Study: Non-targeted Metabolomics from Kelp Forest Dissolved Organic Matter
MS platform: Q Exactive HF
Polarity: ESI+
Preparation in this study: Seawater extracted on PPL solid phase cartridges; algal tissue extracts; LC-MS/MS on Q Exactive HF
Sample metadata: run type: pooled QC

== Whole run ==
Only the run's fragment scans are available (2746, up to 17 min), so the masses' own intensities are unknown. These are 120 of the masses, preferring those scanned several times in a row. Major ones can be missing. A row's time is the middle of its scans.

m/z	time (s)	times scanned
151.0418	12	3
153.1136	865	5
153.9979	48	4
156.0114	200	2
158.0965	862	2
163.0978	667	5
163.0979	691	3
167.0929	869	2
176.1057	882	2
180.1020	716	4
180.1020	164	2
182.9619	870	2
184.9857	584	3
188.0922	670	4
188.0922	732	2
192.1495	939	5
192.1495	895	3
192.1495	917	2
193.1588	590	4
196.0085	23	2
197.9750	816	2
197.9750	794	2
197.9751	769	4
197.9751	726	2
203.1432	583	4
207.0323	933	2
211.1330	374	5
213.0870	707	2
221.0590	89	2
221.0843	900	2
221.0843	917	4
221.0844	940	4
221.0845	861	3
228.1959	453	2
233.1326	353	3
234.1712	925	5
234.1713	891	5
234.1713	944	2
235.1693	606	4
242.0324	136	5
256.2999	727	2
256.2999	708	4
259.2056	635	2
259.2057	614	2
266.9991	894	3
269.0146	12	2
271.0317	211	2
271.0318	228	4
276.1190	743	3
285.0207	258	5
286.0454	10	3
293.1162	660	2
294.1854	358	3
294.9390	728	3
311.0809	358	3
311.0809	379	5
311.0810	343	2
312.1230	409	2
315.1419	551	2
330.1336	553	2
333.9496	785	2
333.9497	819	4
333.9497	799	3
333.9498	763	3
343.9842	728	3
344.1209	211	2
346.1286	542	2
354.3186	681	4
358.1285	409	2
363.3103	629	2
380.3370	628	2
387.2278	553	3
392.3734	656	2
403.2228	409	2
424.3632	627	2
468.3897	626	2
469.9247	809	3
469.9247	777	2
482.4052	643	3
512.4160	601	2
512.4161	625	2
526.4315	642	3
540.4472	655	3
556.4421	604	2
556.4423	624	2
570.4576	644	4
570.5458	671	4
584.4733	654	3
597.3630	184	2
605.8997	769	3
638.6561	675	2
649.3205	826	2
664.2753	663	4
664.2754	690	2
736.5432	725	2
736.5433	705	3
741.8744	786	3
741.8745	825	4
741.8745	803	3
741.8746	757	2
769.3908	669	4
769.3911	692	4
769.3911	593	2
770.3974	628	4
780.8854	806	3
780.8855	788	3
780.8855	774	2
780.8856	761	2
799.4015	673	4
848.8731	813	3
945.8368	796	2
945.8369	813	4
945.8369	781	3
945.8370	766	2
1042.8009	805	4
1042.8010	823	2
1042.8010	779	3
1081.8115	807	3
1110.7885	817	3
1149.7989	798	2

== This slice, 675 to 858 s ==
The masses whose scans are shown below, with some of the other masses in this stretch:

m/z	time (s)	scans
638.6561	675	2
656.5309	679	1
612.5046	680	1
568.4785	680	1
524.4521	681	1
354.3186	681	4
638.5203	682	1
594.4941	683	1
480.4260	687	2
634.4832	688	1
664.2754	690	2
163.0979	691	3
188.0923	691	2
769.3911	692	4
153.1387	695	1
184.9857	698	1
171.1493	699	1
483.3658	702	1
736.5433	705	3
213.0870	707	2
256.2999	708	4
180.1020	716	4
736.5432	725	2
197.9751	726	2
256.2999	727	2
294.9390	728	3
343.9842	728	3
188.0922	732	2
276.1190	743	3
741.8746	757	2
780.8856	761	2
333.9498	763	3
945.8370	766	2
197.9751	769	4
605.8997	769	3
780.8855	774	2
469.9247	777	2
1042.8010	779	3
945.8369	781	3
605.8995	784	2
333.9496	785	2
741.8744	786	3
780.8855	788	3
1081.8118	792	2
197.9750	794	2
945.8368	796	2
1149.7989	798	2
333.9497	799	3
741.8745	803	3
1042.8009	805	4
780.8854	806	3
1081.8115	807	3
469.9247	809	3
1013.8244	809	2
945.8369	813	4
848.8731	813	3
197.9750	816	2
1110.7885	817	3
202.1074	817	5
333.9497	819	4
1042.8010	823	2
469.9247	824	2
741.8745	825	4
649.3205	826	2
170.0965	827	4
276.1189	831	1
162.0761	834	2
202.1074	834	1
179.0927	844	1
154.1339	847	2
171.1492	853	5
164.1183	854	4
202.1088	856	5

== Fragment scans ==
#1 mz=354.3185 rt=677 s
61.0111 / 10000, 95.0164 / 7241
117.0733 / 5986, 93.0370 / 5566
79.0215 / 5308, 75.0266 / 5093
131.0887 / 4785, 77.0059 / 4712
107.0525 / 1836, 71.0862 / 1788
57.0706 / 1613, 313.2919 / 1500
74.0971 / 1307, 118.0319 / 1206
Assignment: Small ions: 74.0971 C4H12N+, 71.0862 C5H11+.

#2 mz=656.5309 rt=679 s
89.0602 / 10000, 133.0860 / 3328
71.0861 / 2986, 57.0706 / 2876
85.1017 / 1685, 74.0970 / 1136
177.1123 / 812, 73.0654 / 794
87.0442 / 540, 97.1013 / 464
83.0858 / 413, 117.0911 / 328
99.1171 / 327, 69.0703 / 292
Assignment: [M+NH4]+ of C34H70O10; probably CCCCCCCCCCCCCCCCOCCOCCOCCOCCOCCOCCOCCOCCOCCO or a near isomer. Estimated probability 0.71.
Peaks:
  57.0706 C4H9+
  71.0861 C5H11+
  73.0654 C4H9O+
  83.0858 C6H11+
  85.1017 C6H13+
  87.0442 C4H7O2+
  97.1013 C7H13+

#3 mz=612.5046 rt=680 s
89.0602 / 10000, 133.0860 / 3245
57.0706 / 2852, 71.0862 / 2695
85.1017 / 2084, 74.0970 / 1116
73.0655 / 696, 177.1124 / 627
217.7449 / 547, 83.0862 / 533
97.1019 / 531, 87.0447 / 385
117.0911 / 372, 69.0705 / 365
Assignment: [M+NH4]+ of C32H66O9; a weak lead is CCCCCCCCCCCCOCCOCCOCCOCCOCCOCCOCCOCCOCCCC or something close to it. Estimated probability 0.65.
Peaks:
  57.0706 C4H9+
  71.0862 C5H11+
  73.0655 C4H9O+
  83.0862 C6H11+
  85.1017 C6H13+
  97.1019 C7H13+

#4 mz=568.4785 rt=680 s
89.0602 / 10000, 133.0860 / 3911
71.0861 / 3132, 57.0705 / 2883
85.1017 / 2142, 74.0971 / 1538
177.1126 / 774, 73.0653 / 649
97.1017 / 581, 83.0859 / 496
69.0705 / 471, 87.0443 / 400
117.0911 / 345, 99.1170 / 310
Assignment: [M+NH4]+ of C30H62O8; a weak lead is CCCCCCCCCCCCCCCCOCCOCCOCCOCCOCCOCCOCCO or something close to it. Estimated probability 0.66. Class: Organooxygen compounds.
Peaks:
  57.0705 C4H9+
  69.0705 C5H9+
  71.0861 C5H11+
  73.0653 C4H9O+
  83.0859 C6H11+
  85.1017 C6H13+
  87.0443 C4H7O2+
  97.1017 C7H13+

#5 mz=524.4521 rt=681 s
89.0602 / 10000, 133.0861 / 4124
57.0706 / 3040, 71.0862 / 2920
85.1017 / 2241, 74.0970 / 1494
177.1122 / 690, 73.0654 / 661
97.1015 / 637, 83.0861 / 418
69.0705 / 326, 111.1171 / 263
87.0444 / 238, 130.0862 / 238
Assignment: [M+NH4]+ of C28H58O7; a weak lead is CCCCCCCCCCCCCCCCOCCOCCOCCOCCOCCOCCO or something close to it. Estimated probability 0.67. Class: Organooxygen compounds.
Peaks:
  57.0706 C4H9+
  71.0862 C5H11+
  73.0654 C4H9O+
  83.0861 C6H11+
  85.1017 C6H13+
  97.1015 C7H13+

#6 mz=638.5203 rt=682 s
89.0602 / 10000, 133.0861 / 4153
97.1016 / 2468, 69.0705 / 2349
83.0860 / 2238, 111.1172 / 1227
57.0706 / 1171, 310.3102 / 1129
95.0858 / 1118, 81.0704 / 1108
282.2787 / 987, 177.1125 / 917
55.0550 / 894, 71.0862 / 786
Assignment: [M+NH4]+ of C34H68O9; a weak lead is CCCCCCCCC=CCCCCCCCCOCCOCCOCCOCCOCCOCCOCCOCCO or something close to it. Estimated probability 0.53.
Peaks:
  55.0550 C4H7+
  57.0706 C4H9+
  69.0705 C5H9+
  71.0862 C5H11+
  81.0704 C6H9+
  83.0860 C6H11+
  95.0858 C7H11+
  97.1016 C7H13+
  111.1172 C8H15+
  310.3102 C20H40NO+

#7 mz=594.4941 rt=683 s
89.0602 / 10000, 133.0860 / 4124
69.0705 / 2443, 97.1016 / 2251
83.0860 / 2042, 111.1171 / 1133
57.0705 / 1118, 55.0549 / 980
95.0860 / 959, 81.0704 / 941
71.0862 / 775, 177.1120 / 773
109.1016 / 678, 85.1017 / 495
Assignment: [M+NH4]+ of C32H64O8; a weak lead is CCCCCCCCC=CCCCCCCCCOCCOCCOCCOCCOCCOCCOCCO or something close to it. Estimated probability 0.61. Class: Organooxygen compounds.
Peaks:
  55.0549 C4H7+
  57.0705 C4H9+
  69.0705 C5H9+
  71.0862 C5H11+
  81.0704 C6H9+
  83.0860 C6H11+
  85.1017 C6H13+
  95.0860 C7H11+
  97.1016 C7H13+
  109.1016 C8H13+
  111.1171 C8H15+

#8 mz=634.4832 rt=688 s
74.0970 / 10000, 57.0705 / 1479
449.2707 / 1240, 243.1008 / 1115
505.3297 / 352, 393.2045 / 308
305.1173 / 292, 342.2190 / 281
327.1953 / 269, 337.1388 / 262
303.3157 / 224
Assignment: Small ions: 74.0970 C4H12N+, 57.0705 C4H9+.

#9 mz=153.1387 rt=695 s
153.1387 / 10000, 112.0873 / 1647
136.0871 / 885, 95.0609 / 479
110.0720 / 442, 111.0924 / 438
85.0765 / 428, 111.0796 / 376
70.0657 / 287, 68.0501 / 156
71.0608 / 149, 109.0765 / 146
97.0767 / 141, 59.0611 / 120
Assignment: Ion formula probably C9H17N2+.

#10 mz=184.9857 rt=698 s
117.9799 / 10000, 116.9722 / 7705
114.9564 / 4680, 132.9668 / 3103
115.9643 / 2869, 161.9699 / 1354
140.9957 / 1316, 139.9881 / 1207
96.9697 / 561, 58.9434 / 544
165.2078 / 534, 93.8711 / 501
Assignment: Likely inorganic or metal-containing ion. Estimated probability 0.80.

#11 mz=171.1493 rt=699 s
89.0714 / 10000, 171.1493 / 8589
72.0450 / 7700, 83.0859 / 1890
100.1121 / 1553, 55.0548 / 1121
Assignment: C9H19N2O+; most likely C9H18N2O as [M+H]+. No structure assigned. Estimated probability 0.90.
Possible structures for C9H18N2O [M+H]+ (probability):
  0.14 3-Cyclohexyl-1,1-dimethylurea, CN(C)C(=O)NC1CCCCC1
  0.86 other
Peaks:
  55.0548 C4H7+ (loss of C5H12N2O)
  72.0450 C3H6NO+ (loss of C6H13N)
  83.0859 C6H11+ (loss of C3H8N2O)
  89.0714 C3H9N2O+ (loss of C6H10)
  100.1121 C6H14N+ (loss of C3H5NO)
  171.1493 C9H19N2O+ precursor

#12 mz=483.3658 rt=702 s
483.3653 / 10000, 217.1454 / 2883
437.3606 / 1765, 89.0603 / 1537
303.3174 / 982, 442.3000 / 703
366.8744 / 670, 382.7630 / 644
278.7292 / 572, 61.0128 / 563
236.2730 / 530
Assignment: Mass differences fit CH2O2 to 437.3606. Small ions: 89.0603 C4H9O2+. Often a marker: 89.0603 (polyethylene glycol unit); isomers are possible.

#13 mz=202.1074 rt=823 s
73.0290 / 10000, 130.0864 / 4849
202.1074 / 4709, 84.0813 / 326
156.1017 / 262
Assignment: Ion formula C9H16NO4+; adduct and structure open. Estimated probability 0.99. Class: Carboxylic acids and derivatives.
Peaks:
  73.0290 C3H5O2+ (loss of C6H11NO2)
  130.0864 C6H12NO2+ (loss of C3H4O2)
  202.1074 C9H16NO4+ precursor

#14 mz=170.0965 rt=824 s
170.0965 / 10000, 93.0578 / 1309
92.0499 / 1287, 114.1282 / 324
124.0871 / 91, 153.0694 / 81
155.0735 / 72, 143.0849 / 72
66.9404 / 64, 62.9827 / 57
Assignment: Ion formula C12H12N+; adduct and structure open. Estimated probability 1.00. Class: Benzene and substituted derivatives.
Peaks:
  92.0499 C6H6N+ (loss of C6H6)
  93.0578 C6H7N+•
  143.0849 C11H11+ (loss of HCN)
  153.0694 C12H9+ (loss of NH3)
  170.0965 C12H12N+ precursor

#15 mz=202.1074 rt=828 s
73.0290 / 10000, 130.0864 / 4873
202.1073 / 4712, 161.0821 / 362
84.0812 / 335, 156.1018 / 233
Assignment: Ion formula C9H16NO4+; adduct and structure open. Estimated probability 0.99.
Peaks:
  73.0290 C3H5O2+ (loss of C6H11NO2)
  130.0864 C6H12NO2+ (loss of C3H4O2)
  202.1073 C9H16NO4+ precursor

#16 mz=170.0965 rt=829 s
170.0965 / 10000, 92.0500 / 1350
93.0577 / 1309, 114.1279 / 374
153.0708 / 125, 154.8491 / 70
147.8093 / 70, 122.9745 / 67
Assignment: Ion formula C12H12N+; adduct and structure open. Estimated probability 1.00.
Peaks:
  92.0500 C6H6N+ (loss of C6H6)
  93.0577 C6H7N+•
  153.0708 C12H9+ (loss of NH3)
  170.0965 C12H12N+ precursor

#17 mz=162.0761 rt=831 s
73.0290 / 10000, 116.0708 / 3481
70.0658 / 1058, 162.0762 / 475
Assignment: Ion formula C6H12NO4+; adduct and structure open. Estimated probability 0.99.
Peaks:
  70.0658 C4H8N+ (loss of C2H4O4)
  73.0290 C3H5O2+ (loss of C3H7NO2)
  116.0708 C5H10NO2+ (loss of CH2O2)
  162.0762 C6H12NO4+ precursor

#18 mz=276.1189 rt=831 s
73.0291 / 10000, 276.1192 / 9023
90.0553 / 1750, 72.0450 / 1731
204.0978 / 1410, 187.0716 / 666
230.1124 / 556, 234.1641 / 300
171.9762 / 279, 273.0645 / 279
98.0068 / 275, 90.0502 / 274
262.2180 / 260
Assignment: Ion formula C10H18N3O6+; adduct and structure open. Estimated probability 0.96.
Peaks:
  72.0450 C3H6NO+
  73.0291 C3H5O2+
  90.0553 C3H8NO2+ (loss of C7H10N2O4)
  187.0716 C7H11N2O4+ (loss of C3H7NO2)
  204.0978 C7H14N3O4+ (loss of C3H4O2)
  276.1192 C10H18N3O6+ precursor

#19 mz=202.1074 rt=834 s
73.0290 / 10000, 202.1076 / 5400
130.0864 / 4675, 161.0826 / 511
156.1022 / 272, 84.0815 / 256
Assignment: Ion formula C9H16NO4+; adduct and structure open. Estimated probability 0.99. Class: Carboxylic acids and derivatives.
Peaks:
  73.0290 C3H5O2+ (loss of C6H11NO2)
  130.0864 C6H12NO2+ (loss of C3H4O2)
  202.1076 C9H16NO4+ precursor

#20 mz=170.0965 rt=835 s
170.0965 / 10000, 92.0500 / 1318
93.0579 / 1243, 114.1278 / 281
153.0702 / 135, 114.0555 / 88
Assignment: Ion formula C12H12N+; adduct and structure open. Estimated probability 1.00.
Peaks:
  92.0500 C6H6N+ (loss of C6H6)
  93.0579 C6H7N+•
  153.0702 C12H9+ (loss of NH3)
  170.0965 C12H12N+ precursor

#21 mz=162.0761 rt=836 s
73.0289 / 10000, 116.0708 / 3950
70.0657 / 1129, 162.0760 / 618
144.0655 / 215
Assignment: Ion formula C6H12NO4+; adduct and structure open. Estimated probability 0.99.
Peaks:
  70.0657 C4H8N+ (loss of C2H4O4)
  73.0289 C3H5O2+ (loss of C3H7NO2)
  116.0708 C5H10NO2+ (loss of CH2O2)
  162.0760 C6H12NO4+ precursor

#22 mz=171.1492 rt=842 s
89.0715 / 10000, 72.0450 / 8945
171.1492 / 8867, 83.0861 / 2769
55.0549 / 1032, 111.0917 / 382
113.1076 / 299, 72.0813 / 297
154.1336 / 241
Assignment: C9H19N2O+; most likely C9H18N2O as [M+H]+. No structure assigned. Estimated probability 0.91.
Possible structures for C9H18N2O [M+H]+ (probability):
  0.15 3-Cyclohexyl-1,1-dimethylurea, CN(C)C(=O)NC1CCCCC1
  0.85 other
Peaks:
  55.0549 C4H7+ (loss of C5H12N2O)
  72.0450 C3H6NO+ (loss of C6H13N)
  83.0861 C6H11+ (loss of C3H8N2O)
  89.0715 C3H9N2O+ (loss of C6H10)
  171.1492 C9H19N2O+ precursor

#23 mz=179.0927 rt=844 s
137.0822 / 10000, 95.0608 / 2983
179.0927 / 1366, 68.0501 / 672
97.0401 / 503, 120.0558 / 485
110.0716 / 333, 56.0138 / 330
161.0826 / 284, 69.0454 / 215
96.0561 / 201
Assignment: Ion formula C8H11N4O+; adduct and structure open. Estimated probability 1.00.
Peaks:
  68.0501 C4H6N+ (loss of C4H5N3O)
  95.0608 C5H7N2+ (loss of C3H4N2O)
  97.0401 C4H5N2O+ (loss of C4H6N2)
  120.0558 C6H6N3+ (loss of C2H5NO)
  137.0822 C6H9N4+ (loss of C2H2O)
  179.0927 C8H11N4O+ precursor

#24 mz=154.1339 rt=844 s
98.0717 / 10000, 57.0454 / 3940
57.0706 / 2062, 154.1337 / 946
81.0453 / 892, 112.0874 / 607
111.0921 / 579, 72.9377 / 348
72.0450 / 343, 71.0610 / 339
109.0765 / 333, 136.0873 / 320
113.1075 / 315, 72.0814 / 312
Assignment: C8H16N3+; most likely C8H15N3 as [M+H]+. No structure assigned. Estimated probability 0.93.
Peaks:
  57.0454 C2H5N2+ (loss of C6H11N)
  57.0706 C4H9+ (loss of C4H7N3)
  81.0453 C4H5N2+ (loss of C4H11N)
  98.0717 C4H8N3+ (loss of C4H8)
  111.0921 C6H11N2+ (loss of C2H5N)
  112.0874 C5H10N3+ (loss of C3H6)
  154.1337 C8H16N3+ precursor

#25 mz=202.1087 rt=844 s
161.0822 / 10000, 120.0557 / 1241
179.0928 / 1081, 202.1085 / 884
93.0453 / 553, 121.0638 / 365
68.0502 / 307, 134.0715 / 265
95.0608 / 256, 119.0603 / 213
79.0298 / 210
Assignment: Ion formula C10H12N5+; adduct and structure open. Estimated probability 0.99.
Peaks:
  93.0453 C5H5N2+ (loss of C5H7N3)
  120.0557 C6H6N3+ (loss of C4H6N2)
  161.0822 C8H9N4+ (loss of C2H3N)
  202.1085 C10H12N5+ precursor

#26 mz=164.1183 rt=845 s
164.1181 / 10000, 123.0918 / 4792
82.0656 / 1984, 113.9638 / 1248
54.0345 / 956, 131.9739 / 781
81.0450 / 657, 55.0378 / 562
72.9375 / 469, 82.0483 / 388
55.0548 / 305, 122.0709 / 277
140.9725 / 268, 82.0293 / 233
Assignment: Ion formula C9H14N3+; adduct and structure open. Estimated probability 1.00.
Peaks:
  54.0345 C3H4N+ (loss of C6H10N2)
  55.0548 C4H7+ (loss of C5H7N3)
  81.0450 C4H5N2+ (loss of C5H9N)
  82.0656 C5H8N+ (loss of C4H6N2)
  122.0709 C6H8N3+ (loss of C3H6)
  123.0918 C7H11N2+ (loss of C2H3N)
  164.1181 C9H14N3+ precursor

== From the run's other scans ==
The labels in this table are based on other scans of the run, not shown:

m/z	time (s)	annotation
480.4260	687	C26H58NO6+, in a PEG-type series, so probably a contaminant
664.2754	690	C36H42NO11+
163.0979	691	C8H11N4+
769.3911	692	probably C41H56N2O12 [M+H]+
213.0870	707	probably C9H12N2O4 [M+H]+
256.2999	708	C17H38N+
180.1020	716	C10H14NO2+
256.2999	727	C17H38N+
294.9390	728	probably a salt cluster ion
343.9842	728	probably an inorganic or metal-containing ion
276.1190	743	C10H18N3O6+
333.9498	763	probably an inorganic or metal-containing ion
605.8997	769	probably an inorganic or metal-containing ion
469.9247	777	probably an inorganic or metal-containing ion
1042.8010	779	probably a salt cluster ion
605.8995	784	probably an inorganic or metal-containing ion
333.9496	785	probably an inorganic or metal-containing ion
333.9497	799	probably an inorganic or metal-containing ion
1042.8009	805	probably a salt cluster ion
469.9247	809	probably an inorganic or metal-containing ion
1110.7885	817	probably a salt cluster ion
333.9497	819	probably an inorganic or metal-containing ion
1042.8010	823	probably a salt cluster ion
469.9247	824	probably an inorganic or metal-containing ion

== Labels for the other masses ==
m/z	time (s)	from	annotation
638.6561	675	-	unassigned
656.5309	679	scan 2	likely CCCCCCCCCCCCCCCCOCCOCCOCCOCCOCCOCCOCCOCCOCCO or an isomer, C34H70O10 [M+NH4]+, usually a lab contaminant
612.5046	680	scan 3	tentatively CCCCCCCCCCCCOCCOCCOCCOCCOCCOCCOCCOCCOCCCC or an isomer, C32H66O9 [M+NH4]+, usually a lab contaminant
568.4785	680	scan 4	tentatively CCCCCCCCCCCCCCCCOCCOCCOCCOCCOCCOCCOCCO or an isomer, C30H62O8 [M+NH4]+, usually a lab contaminant
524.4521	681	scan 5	tentatively CCCCCCCCCCCCCCCCOCCOCCOCCOCCOCCOCCO or an isomer, C28H58O7 [M+NH4]+, usually a lab contaminant
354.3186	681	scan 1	unassigned
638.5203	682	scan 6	tentatively CCCCCCCCC=CCCCCCCCCOCCOCCOCCOCCOCCOCCOCCOCCO or an isomer, C34H68O9 [M+NH4]+, usually a lab contaminant
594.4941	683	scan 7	tentatively CCCCCCCCC=CCCCCCCCCOCCOCCOCCOCCOCCOCCOCCO or an isomer, C32H64O8 [M+NH4]+, usually a lab contaminant
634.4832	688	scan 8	unassigned
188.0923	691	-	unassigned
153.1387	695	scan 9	tentatively C9H17N2+
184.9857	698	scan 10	probably an inorganic or metal-containing ion
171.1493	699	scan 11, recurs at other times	probably C9H18N2O [M+H]+ (perhaps background, or a peak's tail)
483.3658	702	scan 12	unassigned
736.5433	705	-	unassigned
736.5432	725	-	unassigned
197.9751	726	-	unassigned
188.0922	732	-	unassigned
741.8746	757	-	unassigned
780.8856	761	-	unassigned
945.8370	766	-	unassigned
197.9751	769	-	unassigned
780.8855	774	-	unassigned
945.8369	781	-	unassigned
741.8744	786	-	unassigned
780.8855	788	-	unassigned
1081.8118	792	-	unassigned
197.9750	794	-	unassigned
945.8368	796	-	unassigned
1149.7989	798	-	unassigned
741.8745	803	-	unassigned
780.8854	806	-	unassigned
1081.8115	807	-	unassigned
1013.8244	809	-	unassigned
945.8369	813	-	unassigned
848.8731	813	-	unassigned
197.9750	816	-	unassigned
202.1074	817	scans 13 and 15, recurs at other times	C9H16NO4+ (perhaps background, or a peak's tail)
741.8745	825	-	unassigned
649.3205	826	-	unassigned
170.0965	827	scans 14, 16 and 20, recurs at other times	C12H12N+ (perhaps background, or a peak's tail)
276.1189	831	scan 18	C10H18N3O6+
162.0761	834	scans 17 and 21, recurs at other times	C6H12NO4+ (perhaps background, or a peak's tail)
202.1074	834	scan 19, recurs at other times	C9H16NO4+ (perhaps background, or a peak's tail)
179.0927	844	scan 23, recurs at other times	C8H11N4O+ (perhaps background, or a peak's tail)
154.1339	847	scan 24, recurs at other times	probably C8H15N3 [M+H]+ (perhaps background, or a peak's tail)
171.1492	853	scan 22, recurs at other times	probably C9H18N2O [M+H]+ (perhaps background, or a peak's tail)
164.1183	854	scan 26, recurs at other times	C9H14N3+ (perhaps background, or a peak's tail)
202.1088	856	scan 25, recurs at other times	C10H12N5+ (perhaps background, or a peak's tail)